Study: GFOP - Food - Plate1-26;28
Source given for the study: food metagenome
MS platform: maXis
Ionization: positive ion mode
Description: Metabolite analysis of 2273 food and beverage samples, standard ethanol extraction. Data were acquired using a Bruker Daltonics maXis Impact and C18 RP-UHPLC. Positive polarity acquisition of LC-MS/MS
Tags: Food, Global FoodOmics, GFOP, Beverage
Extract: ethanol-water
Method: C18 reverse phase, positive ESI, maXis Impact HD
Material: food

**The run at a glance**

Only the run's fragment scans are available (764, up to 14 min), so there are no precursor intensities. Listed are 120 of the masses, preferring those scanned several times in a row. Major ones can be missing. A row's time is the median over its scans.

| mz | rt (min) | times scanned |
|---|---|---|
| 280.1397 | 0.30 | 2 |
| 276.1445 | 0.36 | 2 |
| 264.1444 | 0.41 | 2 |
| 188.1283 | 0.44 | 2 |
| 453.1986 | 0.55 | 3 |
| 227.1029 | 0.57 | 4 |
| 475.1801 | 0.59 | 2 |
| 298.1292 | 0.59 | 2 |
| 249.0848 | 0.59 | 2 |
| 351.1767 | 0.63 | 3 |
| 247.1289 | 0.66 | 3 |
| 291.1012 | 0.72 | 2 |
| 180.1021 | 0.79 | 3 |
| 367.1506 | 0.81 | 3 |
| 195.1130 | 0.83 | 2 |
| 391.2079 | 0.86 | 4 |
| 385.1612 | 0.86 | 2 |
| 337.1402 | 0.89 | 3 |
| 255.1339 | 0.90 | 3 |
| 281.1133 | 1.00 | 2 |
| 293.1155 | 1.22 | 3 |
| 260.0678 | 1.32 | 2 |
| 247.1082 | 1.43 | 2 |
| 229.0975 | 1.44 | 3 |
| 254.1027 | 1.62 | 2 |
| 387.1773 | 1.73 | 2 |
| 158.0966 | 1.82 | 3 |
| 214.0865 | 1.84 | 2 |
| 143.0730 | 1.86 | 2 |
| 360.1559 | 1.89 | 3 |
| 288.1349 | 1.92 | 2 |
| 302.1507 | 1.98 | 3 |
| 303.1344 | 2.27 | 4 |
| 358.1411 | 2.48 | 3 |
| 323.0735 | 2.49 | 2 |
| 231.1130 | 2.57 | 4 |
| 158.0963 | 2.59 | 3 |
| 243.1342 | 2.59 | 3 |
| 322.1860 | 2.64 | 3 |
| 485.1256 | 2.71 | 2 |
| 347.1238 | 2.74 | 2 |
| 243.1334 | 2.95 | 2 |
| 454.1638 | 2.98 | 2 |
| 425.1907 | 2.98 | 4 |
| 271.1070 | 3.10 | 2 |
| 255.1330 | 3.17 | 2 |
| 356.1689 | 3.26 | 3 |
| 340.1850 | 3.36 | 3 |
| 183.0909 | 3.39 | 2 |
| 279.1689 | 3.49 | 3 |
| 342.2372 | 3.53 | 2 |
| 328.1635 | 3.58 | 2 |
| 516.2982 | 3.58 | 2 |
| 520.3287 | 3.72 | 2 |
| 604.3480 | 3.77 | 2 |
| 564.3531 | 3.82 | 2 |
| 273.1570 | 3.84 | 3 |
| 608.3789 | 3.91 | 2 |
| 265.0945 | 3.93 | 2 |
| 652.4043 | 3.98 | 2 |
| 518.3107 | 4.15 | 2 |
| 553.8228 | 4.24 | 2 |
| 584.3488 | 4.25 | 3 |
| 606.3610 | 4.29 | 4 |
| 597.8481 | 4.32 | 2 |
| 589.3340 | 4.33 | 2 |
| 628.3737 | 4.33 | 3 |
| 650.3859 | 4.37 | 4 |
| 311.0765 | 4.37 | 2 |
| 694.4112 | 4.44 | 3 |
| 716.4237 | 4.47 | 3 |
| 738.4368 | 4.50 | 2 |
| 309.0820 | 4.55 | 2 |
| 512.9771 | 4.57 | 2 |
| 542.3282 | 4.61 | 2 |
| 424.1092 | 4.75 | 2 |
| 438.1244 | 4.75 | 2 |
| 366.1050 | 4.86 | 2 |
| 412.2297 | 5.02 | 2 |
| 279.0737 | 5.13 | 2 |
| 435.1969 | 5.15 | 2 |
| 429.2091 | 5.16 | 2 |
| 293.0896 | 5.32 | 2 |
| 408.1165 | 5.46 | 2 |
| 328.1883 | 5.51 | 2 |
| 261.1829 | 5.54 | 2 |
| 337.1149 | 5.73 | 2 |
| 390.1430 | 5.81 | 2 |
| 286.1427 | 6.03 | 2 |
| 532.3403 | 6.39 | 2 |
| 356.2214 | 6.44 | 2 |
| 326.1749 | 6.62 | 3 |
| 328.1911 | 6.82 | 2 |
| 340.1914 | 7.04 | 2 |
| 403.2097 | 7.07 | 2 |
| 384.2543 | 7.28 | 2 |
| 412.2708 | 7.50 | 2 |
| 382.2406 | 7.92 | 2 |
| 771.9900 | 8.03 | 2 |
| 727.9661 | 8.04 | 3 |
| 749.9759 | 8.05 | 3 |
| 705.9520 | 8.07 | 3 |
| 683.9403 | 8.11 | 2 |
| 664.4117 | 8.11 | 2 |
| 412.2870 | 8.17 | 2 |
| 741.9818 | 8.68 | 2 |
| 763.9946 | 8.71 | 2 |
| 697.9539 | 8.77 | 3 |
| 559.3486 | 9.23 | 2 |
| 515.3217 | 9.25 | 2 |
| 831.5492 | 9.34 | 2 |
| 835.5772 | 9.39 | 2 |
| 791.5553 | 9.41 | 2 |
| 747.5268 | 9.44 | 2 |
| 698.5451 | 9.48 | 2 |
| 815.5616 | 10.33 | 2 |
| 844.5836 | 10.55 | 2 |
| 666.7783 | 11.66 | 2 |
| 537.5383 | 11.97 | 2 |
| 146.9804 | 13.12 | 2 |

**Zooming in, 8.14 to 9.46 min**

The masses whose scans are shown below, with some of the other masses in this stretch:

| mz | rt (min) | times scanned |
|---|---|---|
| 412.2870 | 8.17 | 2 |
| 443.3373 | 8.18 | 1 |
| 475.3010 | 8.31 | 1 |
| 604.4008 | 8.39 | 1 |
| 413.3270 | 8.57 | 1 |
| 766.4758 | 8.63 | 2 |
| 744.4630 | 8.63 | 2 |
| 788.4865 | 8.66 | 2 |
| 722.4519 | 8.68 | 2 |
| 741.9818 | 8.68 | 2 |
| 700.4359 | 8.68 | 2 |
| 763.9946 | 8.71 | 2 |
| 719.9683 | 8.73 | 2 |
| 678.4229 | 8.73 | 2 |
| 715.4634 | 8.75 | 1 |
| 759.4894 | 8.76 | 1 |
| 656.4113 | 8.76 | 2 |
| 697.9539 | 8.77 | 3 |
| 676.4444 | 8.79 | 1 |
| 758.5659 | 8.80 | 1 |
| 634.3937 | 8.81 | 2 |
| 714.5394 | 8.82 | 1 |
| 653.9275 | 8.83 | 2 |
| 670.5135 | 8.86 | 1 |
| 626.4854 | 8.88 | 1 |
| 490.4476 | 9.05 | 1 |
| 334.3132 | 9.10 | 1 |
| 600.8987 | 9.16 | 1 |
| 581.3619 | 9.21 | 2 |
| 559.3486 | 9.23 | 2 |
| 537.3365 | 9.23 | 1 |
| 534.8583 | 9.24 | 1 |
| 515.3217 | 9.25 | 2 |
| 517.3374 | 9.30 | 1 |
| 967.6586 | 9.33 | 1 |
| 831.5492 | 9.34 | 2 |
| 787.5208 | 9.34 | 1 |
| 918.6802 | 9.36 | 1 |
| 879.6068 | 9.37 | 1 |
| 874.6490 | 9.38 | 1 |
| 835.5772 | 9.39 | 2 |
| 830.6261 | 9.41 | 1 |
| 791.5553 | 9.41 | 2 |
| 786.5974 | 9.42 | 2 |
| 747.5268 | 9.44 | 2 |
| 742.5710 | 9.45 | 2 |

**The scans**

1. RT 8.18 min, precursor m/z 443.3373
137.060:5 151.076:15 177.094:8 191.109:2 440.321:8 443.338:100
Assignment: C23H48NaO6+; most likely C23H48O6 as [M+Na]+. No structure assigned. Confidence 0.82. Class: Organooxygen compounds. Another ion of the same compound would help confirm this.
Annotated peaks:
  443.338 C23H48NaO6+ (precursor)
  151.076 C9H11O2+
  137.060 C8H9O2+

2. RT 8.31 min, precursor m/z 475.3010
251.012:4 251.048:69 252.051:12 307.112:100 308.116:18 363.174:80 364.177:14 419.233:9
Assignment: C28H44O4P+; most likely C28H43O4P as [M+H]+. No structure assigned. Confidence 0.90. Class: Organic phosphoric acids and derivatives.
Annotated peaks:
  419.233 C24H36O4P+ (loss of C4H8)
  363.174 C20H28O4P+
  307.112 C16H20O4P+

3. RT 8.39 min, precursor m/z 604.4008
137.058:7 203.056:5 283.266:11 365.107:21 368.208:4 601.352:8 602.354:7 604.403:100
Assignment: Ion formula probably C31H59NO8P+. A better scan would help confirm this.

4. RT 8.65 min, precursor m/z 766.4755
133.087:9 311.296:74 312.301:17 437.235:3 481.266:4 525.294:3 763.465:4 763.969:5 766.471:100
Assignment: Ion formula probably C38H75KNNaO8P+. Another ion of the same compound would help confirm this. Confidence 0.68.
Annotated peaks:
  766.471 C38H75KNNaO8P+ (precursor)
  311.296 C20H39O2+

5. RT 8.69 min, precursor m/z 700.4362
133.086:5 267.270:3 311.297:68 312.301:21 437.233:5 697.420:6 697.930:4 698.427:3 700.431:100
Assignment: Tentatively the lipid PC 27:1 (C35H68NO8P, [M+K]+). Another ion of the same compound would help confirm this. Confidence 0.61.
Annotated peaks:
  311.297 C20H39O2+
  267.270 C18H35O+

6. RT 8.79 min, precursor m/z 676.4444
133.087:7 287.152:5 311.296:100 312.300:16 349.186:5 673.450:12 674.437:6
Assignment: Ion formula probably C33H67KNO10+. Another ion of the same compound would help confirm this. Confidence 0.64.
Annotated peaks:
  349.186 C16H29O8+
  311.296 C20H39O2+
  133.087 C6H13O3+

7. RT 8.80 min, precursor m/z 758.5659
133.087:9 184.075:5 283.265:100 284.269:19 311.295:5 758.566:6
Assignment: [M+NH4]+ of C38H76O13; probably CCCCCCCCCCCCCCCC(=O)OCCOCCOCCOCCOCCOCCOCCOCCOCCOCCOCCO or a near isomer. Confidence 0.72. Class: Fatty Acyls.
Annotated peaks:
  758.566 C38H80NO13+ (precursor)
  311.295 C20H39O2+
  283.265 C18H35O2+
  184.075 C12H10NO+
  133.087 C6H13O3+

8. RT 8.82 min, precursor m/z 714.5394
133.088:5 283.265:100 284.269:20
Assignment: [M+NH4]+ of C36H72O12; probably CCCCCCCCCCCCCCCC(=O)OCCOCCOCCOCCOCCOCCOCCOCCOCCOCCO or a near isomer. Confidence 0.74. Class: Fatty Acyls.
Annotated peaks:
  283.265 C18H35O2+

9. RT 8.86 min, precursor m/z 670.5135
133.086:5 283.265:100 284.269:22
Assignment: [M+NH4]+ of C34H68O11; probably CCCCCCCCCCCCCCCC(=O)OCCOCCOCCOCCOCCOCCOCCOCCOCCO or a near isomer. Confidence 0.71. Class: Fatty Acyls.
Annotated peaks:
  283.265 C18H35O2+
  133.086 C6H13O3+

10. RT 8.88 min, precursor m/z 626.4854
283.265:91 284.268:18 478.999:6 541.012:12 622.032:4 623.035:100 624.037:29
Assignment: Composition C32H68NO10+; not identified further. Some main peaks are unassigned, so the spectrum may be mixed.

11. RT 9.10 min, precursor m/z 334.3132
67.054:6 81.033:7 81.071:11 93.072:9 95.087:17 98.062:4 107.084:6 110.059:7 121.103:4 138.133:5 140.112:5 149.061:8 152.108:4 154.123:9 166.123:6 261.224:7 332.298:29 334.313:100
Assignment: Composition C22H40NO+; not identified further. Confidence 1.00.
Annotated peaks:
  334.313 C22H40NO+ (precursor)
  166.123 C10H16NO+
  154.123 C9H16NO+
  152.108 C9H14NO+
  110.059 C6H8NO+
  107.084 C8H11+
  95.087 C7H11+
  81.071 C6H9+
  81.033 C5H5O+
  67.054 C5H7+

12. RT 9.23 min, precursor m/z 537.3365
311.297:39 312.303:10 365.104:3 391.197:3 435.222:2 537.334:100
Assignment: Ion formula probably C32H50KO4+. Another ion of the same compound would help confirm this. Confidence 0.64.
Annotated peaks:
  537.334 C32H50KO4+ (precursor)
  311.297 C20H39O2+

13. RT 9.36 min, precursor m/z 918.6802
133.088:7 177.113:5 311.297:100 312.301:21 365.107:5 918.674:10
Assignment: [M+NH4]+ of C46H92O16; a weak lead is CCCCCCCCCCCCCCCCCC(=O)OCCOCCOCCOCCOCCOCCOCCOCCOCCOCCOCCOCCOCCOCCO or something close to it. Confidence 0.69. Class: Fatty Acyls.
Annotated peaks:
  918.674 C46H96NO16+ (precursor)
  365.107 C14H21O11+
  311.297 C20H39O2+
  177.113 C8H17O4+

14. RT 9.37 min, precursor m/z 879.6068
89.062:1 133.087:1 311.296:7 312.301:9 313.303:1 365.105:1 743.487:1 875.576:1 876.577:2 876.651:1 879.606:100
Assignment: C44H88NaO15+; most likely C44H88O15 as [M+Na]+. No structure assigned. Another ion of the same compound would help confirm this. Confidence 0.83.
Annotated peaks:
  879.606 C44H88NaO15+ (precursor)
  311.296 C20H39O2+

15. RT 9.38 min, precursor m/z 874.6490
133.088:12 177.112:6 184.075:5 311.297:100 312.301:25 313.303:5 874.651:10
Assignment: Appears at about the same time as scan 14, and together they fit one molecule, C44H88O15, as [M+Na]+ there and [M+NH4]+ here. That would make the ion C44H92NO15+.
Annotated peaks:
  874.651 C44H92NO15+ (precursor)
  311.297 C20H39O2+
  184.075 C12H10NO+
  177.112 C8H17O4+
Chance of each structure for C44H88O15 [M+NH4]+:
  CCCCCCCCCCCCCCCCCC(=O)OCCOCCOCCOCCOCCOCCOCCOCCOCCOCCOCCOCCOCCO (in silico), p=0.22
  other, p=0.78

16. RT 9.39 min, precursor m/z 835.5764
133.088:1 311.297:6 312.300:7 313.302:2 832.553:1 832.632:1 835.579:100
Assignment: [M+Na]+ of C42H84O14; a weak lead is CCCCCCCCCCCCCCCCCC(=O)OCCOCCOCCOCCOCCOCCOCCOCCOCCOCCOCCOCCO or something close to it. Confidence 0.68. Class: Fatty Acyls. Another ion of the same compound would help confirm this.
Annotated peaks:
  835.579 C42H84NaO14+ (precursor)
  311.297 C20H39O2+

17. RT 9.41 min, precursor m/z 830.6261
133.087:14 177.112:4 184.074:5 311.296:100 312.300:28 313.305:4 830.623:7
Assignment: Comes out with scan 16, and together they fit one molecule, C42H84O14, as [M+Na]+ there and [M+NH4]+ here. [M+NH4]+ of C42H84O14; probably CCCCCCCCCCCCCCCCCC(=O)OCCOCCOCCOCCOCCOCCOCCOCCOCCOCCOCCOCCO or a near isomer. Confidence 0.72. Class: Fatty Acyls.
Annotated peaks:
  830.623 C42H88NO14+ (precursor)
  311.296 C20H39O2+
  177.112 C8H17O4+
  133.087 C6H13O3+

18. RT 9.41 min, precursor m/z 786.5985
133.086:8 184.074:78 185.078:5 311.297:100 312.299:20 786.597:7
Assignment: PC 36:2, C44H84NO8P, [M+H]+; phosphatidylcholine by its class-specific fragments. Only the total of carbons and double bonds is known.
Annotated peaks:
  786.597 C44H85NO8P+ (precursor)
  311.297 C20H39O2+

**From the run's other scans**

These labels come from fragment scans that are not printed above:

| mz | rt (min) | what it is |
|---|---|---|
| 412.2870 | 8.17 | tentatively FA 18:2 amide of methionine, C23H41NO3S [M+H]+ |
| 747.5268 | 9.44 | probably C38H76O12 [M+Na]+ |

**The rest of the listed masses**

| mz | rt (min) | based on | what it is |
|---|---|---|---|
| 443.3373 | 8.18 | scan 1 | probably C23H48O6 [M+Na]+ |
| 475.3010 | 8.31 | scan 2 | probably C28H43O4P [M+H]+ |
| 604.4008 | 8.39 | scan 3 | tentatively C31H59NO8P+ |
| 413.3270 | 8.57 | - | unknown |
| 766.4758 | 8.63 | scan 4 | tentatively C38H75KNNaO8P+, in a PEG-type series, so probably a contaminant |
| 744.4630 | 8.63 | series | likely an ethoxylated polymer, one of a series with steps of C2H4O |
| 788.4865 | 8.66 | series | likely an ethoxylated polymer, one of a series with steps of C2H4O |
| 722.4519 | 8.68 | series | likely an ethoxylated polymer, one of a series with steps of C2H4O |
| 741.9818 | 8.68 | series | likely an ethoxylated polymer, one of a series with steps of C2H4O |
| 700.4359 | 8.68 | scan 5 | tentatively PC 27:1, C35H68NO8P [M+K]+, though it lies in a PEG-type series |
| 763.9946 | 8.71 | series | likely an ethoxylated polymer, one of a series with steps of C2H4O |
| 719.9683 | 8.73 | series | likely an ethoxylated polymer, one of a series with steps of C2H4O |
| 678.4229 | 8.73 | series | likely an ethoxylated polymer, one of a series with steps of C2H4O |
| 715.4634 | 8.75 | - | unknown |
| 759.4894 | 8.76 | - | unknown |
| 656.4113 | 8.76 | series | likely an ethoxylated polymer, one of a series with steps of C2H4O |
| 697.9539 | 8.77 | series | likely an ethoxylated polymer, one of a series with steps of C2H4O |
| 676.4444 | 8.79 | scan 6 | tentatively C33H67KNO10+ |
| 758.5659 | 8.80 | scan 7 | likely CCCCCCCCCCCCCCCC(=O)OCCOCCOCCOCCOCCOCCOCCOCCOCCOCCOCCO or an isomer, C38H76O13 [M+NH4]+, usually a lab contaminant |
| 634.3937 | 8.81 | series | likely an ethoxylated polymer, one of a series with steps of C2H4O |
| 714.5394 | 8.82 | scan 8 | likely CCCCCCCCCCCCCCCC(=O)OCCOCCOCCOCCOCCOCCOCCOCCOCCOCCO or an isomer, C36H72O12 [M+NH4]+, usually a lab contaminant |
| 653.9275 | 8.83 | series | likely an ethoxylated polymer, one of a series with steps of C2H4O |
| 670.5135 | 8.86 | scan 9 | likely CCCCCCCCCCCCCCCC(=O)OCCOCCOCCOCCOCCOCCOCCOCCOCCO or an isomer, C34H68O11 [M+NH4]+, usually a lab contaminant |
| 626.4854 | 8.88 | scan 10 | probably C32H68NO10+ (the spectrum may be mixed) |
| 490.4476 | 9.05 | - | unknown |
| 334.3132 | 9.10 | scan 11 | C22H40NO+ |
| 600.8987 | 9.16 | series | likely an ethoxylated polymer, one of a series with steps of C2H4O |
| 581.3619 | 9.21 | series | likely an ethoxylated polymer, one of a series with steps of C2H4O |
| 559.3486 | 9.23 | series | likely an ethoxylated polymer, one of a series with steps of C2H4O |
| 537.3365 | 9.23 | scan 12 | tentatively C32H50KO4+, in a PEG-type series, so probably a contaminant |
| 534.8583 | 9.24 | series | likely an ethoxylated polymer, one of a series with steps of C2H4O |
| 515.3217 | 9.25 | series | likely an ethoxylated polymer, one of a series with steps of C2H4O |
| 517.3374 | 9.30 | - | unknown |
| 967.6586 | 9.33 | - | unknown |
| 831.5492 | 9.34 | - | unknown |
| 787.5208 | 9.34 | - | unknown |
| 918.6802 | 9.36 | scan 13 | tentatively CCCCCCCCCCCCCCCCCC(=O)OCCOCCOCCOCCOCCOCCOCCOCCOCCOCCOCCOCCOCCOCCO or an isomer, C46H92O16 [M+NH4]+, usually a lab contaminant |
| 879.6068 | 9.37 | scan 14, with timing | probably [M+Na]+ of the molecule that gives 874.6490 (C44H88O15) |
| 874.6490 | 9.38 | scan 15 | probably C44H88O15 [M+NH4]+ |
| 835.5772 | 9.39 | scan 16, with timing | probably [M+Na]+ of the molecule that gives 830.6261 (C42H84O14), usually a lab contaminant |
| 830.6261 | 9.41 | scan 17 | likely CCCCCCCCCCCCCCCCCC(=O)OCCOCCOCCOCCOCCOCCOCCOCCOCCOCCOCCOCCO or an isomer, C42H84O14 [M+NH4]+, usually a lab contaminant |
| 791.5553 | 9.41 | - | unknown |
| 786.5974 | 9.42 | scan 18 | PC 36:2, C44H84NO8P [M+H]+ |
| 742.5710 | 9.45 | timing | probably [M+NH4]+ of the molecule that gives 747.5268 (C38H76O12) |

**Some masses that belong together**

- At 9.38 min, 2 masses probably come from one molecule, C44H88O15: 874.6490 [M+NH4]+ and 879.6068 [M+Na]+.
- At 9.41 min, 2 masses probably come from one molecule, likely CCCCCCCCCCCCCCCCCC(=O)OCCOCCOCCOCCOCCOCCOCCOCCOCCOCCOCCOCCO or an isomer (C42H84O14), usually a lab contaminant: 830.6261 [M+NH4]+ and 835.5772 [M+Na]+.
- At 9.44 min, 2 masses probably come from one molecule, C38H76O12: 747.5268 [M+Na]+ and 742.5710 [M+NH4]+.